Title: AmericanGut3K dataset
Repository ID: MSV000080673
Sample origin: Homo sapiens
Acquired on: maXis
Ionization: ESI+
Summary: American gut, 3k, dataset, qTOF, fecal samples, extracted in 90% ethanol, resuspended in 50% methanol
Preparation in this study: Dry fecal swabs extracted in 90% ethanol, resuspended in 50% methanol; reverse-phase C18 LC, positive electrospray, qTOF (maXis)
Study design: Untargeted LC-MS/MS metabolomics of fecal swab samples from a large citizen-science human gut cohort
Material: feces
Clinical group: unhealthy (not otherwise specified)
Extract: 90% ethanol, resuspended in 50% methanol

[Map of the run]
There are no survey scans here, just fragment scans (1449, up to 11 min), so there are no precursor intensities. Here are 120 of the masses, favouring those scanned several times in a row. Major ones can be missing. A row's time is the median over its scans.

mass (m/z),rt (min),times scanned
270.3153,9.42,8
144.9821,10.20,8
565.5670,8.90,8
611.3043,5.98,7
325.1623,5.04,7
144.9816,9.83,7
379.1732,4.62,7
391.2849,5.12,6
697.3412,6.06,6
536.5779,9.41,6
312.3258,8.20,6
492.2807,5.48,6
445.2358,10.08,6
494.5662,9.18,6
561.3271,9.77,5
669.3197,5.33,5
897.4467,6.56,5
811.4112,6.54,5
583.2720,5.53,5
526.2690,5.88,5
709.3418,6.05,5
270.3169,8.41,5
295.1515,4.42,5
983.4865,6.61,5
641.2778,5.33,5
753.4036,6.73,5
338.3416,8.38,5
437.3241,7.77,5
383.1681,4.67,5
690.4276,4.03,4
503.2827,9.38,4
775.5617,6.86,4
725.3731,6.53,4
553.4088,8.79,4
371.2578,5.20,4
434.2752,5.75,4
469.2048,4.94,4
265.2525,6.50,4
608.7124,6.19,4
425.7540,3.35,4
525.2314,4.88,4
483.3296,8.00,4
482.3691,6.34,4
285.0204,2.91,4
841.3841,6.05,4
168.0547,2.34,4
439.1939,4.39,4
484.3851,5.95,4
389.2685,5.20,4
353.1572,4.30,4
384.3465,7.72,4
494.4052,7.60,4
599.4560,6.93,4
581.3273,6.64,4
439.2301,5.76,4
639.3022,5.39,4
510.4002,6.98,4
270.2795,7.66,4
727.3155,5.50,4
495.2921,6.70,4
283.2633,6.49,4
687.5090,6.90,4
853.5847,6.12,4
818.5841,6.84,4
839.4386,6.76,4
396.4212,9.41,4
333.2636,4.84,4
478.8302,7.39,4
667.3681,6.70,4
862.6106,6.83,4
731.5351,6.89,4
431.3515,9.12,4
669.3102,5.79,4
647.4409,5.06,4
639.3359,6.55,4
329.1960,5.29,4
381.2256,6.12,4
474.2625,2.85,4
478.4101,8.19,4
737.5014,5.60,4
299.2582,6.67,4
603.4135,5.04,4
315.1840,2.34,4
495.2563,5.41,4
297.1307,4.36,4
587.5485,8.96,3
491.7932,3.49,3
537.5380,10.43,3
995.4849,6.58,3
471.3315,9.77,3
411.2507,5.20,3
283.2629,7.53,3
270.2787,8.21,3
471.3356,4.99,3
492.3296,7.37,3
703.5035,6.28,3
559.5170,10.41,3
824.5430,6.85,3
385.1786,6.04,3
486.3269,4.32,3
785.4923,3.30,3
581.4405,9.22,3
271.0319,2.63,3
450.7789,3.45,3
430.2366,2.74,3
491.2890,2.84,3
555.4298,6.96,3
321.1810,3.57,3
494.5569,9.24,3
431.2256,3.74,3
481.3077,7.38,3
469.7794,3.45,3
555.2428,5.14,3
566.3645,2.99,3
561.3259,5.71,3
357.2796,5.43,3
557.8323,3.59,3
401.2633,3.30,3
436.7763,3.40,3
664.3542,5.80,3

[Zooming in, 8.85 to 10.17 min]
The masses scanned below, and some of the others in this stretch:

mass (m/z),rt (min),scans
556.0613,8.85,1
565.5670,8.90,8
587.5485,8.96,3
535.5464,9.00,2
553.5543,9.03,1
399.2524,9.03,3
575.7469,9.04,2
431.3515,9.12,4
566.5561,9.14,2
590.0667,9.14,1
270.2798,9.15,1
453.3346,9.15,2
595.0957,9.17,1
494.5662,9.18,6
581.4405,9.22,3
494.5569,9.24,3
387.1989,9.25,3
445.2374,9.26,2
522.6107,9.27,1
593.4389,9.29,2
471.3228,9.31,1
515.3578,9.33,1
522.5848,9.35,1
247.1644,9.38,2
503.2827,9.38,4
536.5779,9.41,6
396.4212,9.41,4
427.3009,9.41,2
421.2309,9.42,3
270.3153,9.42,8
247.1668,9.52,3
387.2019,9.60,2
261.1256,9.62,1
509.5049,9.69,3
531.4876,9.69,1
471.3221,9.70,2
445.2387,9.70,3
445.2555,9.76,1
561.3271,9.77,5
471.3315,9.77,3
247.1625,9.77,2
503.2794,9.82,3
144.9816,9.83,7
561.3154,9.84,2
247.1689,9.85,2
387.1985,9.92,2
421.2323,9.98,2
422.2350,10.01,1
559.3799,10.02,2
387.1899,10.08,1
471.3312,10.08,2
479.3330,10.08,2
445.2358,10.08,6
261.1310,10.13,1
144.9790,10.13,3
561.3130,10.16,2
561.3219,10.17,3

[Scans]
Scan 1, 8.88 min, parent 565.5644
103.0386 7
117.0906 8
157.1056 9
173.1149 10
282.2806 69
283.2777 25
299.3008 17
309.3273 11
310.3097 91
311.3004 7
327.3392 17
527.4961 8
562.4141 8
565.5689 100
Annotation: Tentative composition C36H73N2O2+.

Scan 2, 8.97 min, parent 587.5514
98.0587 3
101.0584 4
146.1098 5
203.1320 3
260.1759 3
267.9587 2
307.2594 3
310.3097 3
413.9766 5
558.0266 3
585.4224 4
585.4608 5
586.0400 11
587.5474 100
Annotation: Ion formula C36H72N2NaO2+; adduct and structure open. This ion alone may not settle the call.

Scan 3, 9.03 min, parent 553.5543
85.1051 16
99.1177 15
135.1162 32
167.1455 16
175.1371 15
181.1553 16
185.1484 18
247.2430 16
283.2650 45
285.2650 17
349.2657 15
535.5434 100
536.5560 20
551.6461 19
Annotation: Tentative composition C36H73O3+.

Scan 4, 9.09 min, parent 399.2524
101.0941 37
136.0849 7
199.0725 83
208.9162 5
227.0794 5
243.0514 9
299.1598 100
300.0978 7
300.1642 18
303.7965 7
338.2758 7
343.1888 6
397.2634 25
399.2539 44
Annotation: [M+H]+ of C18H39O7P; best candidate, uncertain: Tri(butoxyethyl)phosphate, CCCCOCCOP(=O)(OCCOCCCC)OCCOCCCC. Class: Organic phosphoric acids and derivatives. A better scan would help confirm this.
Candidates for C18H39O7P [M+H]+, with the chance of each: Tri(butoxyethyl)phosphate, CCCCOCCOP(=O)(OCCOCCCC)OCCOCCCC, p=64% | tris[1-(2-methylpropoxy)ethyl] phosphate, CC(C)COC(C)OP(=O)(OC(C)OCC(C)C)OC(C)OCC(C)C, p=10% | other, p=26%
Peak formulas, by exact mass: m/z 199.0725 C6H16O5P+ | m/z 299.1598 C12H28O6P+ (loss of C6H12O) | m/z 343.1888 C14H32O7P+ (loss of C4H8) | m/z 399.2539 C18H40O7P+ precursor

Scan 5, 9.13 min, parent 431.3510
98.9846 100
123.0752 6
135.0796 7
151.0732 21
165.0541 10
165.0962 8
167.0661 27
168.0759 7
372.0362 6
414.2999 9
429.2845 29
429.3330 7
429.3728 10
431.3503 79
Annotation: Tentative composition C28H47O3+. Some main peaks are unassigned, so the spectrum may be mixed.

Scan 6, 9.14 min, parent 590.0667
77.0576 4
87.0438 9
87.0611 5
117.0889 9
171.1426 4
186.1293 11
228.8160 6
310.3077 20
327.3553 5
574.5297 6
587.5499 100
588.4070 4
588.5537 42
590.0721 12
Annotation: Reads as inorganic or metal-containing ion.

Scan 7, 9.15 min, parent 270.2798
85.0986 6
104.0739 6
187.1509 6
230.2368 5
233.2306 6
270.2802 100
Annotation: Tentative composition C17H36NO+. A better scan would help confirm this.

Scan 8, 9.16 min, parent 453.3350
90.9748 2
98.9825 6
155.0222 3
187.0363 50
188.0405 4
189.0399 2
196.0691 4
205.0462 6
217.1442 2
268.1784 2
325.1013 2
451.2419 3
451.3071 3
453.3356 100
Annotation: Tentative composition C23H50O6P+.
Peak formulas, by exact mass: m/z 187.0363 C4H12O6P+ | m/z 453.3356 C23H50O6P+ precursor

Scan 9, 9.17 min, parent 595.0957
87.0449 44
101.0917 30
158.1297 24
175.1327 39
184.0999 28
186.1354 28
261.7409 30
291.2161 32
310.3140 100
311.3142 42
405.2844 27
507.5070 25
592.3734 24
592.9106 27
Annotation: Fragments with one fitting formula: 87.0449 C4H7O2+. No confident formula. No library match.

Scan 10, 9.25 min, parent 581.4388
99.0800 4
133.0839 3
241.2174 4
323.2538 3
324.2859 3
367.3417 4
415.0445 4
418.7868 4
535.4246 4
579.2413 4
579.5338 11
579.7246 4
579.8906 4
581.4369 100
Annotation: Tentative composition C32H62NaO7+. A better scan would help confirm this.

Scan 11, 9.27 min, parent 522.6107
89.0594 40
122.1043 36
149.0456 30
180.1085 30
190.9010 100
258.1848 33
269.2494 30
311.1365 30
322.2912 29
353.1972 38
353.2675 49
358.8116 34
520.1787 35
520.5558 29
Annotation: Fragments with one fitting formula: 89.0594 C4H9O2+. Possible markers: 89.0594 (polyethylene glycol unit). No confident formula. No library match.

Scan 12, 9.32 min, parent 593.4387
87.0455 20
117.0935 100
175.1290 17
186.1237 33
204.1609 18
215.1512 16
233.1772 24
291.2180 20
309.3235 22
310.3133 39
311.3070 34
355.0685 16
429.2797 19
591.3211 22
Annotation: Tentative composition C30H61N2O9+. A better scan would help confirm this.

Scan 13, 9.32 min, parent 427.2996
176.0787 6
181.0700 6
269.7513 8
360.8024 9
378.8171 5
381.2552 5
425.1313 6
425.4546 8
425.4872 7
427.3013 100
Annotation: Tentative composition C22H44NaO6+. A better scan would help confirm this.

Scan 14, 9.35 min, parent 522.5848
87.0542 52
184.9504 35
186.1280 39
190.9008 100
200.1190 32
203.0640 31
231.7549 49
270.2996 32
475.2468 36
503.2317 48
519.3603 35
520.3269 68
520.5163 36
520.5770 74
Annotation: Fragments with one fitting formula: 87.0542 C3H7N2O+. No confident formula. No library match.

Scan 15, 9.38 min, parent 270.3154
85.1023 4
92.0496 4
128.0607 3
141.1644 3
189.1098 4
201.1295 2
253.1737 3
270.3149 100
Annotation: Tentative composition C18H40N+. A better scan would help confirm this.

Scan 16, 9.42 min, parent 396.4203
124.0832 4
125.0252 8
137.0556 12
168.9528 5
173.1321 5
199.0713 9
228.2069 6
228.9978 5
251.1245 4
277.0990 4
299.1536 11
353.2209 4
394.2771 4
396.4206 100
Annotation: Tentative composition C26H54NO+. A better scan would help confirm this.

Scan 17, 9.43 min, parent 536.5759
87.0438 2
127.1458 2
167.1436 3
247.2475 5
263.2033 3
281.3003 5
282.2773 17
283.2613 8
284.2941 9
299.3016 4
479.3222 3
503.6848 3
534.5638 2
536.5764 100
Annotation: Tentative composition C36H74NO+. A better scan would help confirm this.

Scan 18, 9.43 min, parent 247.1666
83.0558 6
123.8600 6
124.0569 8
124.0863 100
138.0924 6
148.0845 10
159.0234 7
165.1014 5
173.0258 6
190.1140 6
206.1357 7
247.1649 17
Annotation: Tentative composition C12H19N6+.
Peak formulas, by exact mass: m/z 124.0863 C6H10N3+ (loss of C6H9N3) | m/z 247.1649 C12H19N6+ precursor

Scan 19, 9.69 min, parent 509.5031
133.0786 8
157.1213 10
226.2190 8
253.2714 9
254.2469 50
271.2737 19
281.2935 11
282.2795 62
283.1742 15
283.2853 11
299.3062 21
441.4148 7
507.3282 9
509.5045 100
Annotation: Tentative composition C32H65N2O2+. A better scan would help confirm this.
Candidates for C32H64N2O2 [M+H]+, with the chance of each: N-[2-(tetradecanoylamino)ethyl]hexadecanamide, CCCCCCCCCCCCCCCC(=O)NCCNC(=O)CCCCCCCCCCCCC, p=9% | N-[4-(tetradecanoylamino)butyl]tetradecanamide, CCCCCCCCCCCCCC(=O)NCCCCNC(=O)CCCCCCCCCCCCC, p=3% | other, p=88%
Peak formulas, by exact mass: m/z 157.1213 C9H17O2+ | m/z 254.2469 C16H32NO+ | m/z 271.2737 C16H35N2O+ | m/z 281.2935 C18H37N2+ | m/z 282.2795 C18H36NO+ | m/z 299.3062 C18H39N2O+ | m/z 509.5045 C32H65N2O2+ precursor

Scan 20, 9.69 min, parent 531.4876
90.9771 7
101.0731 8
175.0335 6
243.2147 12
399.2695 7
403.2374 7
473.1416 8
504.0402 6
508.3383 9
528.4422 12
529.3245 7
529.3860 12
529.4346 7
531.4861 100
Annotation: Tentative composition C32H64N2NaO2+. This ion alone may not settle the call.

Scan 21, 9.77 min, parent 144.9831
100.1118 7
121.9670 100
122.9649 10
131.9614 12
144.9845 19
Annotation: Tentative composition C5H2N2NaS+. A better scan would help confirm this. Some main peaks are unassigned, so the spectrum may be mixed.

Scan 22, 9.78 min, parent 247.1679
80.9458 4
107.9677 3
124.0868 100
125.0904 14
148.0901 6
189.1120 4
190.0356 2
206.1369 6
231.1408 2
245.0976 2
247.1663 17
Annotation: Tentative composition C12H19N6+. A better scan would help confirm this.
Peak formulas, by exact mass: m/z 124.0868 C6H10N3+ (loss of C6H9N3) | m/z 247.1663 C12H19N6+ precursor

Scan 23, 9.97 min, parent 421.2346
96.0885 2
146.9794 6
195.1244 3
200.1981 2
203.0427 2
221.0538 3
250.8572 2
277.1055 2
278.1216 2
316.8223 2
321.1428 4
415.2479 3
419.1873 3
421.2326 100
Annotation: Tentative composition C18H39NaO7P+.

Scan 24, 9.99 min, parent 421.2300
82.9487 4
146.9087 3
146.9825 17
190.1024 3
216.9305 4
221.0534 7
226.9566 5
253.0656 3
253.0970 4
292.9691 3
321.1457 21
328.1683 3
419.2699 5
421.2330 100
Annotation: Ion formula C18H39NaO7P+; adduct and structure open.

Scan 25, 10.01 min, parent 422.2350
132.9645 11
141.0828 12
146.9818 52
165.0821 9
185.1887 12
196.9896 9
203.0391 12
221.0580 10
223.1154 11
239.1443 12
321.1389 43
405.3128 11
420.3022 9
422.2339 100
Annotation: Tentative composition C18H39NaO7P+. What was isolated is the M+1 isotope of that ion.

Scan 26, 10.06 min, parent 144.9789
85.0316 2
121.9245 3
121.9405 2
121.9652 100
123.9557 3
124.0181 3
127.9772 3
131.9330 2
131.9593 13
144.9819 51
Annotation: Reads as inorganic or metal-containing ion. A better scan would help confirm this.

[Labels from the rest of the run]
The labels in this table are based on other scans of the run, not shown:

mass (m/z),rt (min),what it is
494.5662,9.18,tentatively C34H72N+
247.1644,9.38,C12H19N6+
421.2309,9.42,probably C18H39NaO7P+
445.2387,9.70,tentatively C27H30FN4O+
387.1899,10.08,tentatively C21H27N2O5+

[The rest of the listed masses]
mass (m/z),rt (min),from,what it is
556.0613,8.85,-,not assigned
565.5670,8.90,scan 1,tentatively C36H73N2O2+
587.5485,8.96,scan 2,probably C36H72N2NaO2+
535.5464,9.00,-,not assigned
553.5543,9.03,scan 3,tentatively C36H73O3+
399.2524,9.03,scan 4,"tentatively Tri(butoxyethyl)phosphate, C18H39O7P [M+H]+, usually a lab contaminant"
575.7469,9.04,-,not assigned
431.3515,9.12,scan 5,tentatively C28H47O3+ (the spectrum may be mixed)
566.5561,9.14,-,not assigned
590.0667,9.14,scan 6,probably an inorganic or metal-containing ion
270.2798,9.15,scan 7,tentatively C17H36NO+
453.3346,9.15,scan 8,tentatively C23H50O6P+
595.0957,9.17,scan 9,not assigned
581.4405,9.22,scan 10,tentatively C32H62NaO7+
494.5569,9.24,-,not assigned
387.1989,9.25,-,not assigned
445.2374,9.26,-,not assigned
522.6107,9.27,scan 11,not assigned
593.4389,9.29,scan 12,tentatively C30H61N2O9+
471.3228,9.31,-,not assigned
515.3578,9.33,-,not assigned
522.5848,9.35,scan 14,not assigned
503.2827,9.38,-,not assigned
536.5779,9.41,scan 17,tentatively C36H74NO+
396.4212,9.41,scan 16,tentatively C26H54NO+
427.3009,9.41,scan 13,tentatively C22H44NaO6+
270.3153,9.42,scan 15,tentatively C18H40N+
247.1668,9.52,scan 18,tentatively C12H19N6+
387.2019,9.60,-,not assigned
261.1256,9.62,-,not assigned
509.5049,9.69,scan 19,tentatively C32H65N2O2+
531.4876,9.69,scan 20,tentatively C32H64N2NaO2+
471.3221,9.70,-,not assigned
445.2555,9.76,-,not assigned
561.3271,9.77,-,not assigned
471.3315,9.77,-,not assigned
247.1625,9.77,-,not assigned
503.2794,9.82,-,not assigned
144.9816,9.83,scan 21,tentatively C5H2N2NaS+ (the spectrum may be mixed)
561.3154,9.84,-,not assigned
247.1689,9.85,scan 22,tentatively C12H19N6+
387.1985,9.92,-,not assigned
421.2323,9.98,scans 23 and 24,tentatively C18H39NaO7P+
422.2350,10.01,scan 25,perhaps an isotope peak of C18H39NaO7P+
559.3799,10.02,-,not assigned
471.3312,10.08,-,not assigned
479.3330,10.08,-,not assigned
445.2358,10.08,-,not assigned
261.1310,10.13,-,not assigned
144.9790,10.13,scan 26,probably an inorganic or metal-containing ion
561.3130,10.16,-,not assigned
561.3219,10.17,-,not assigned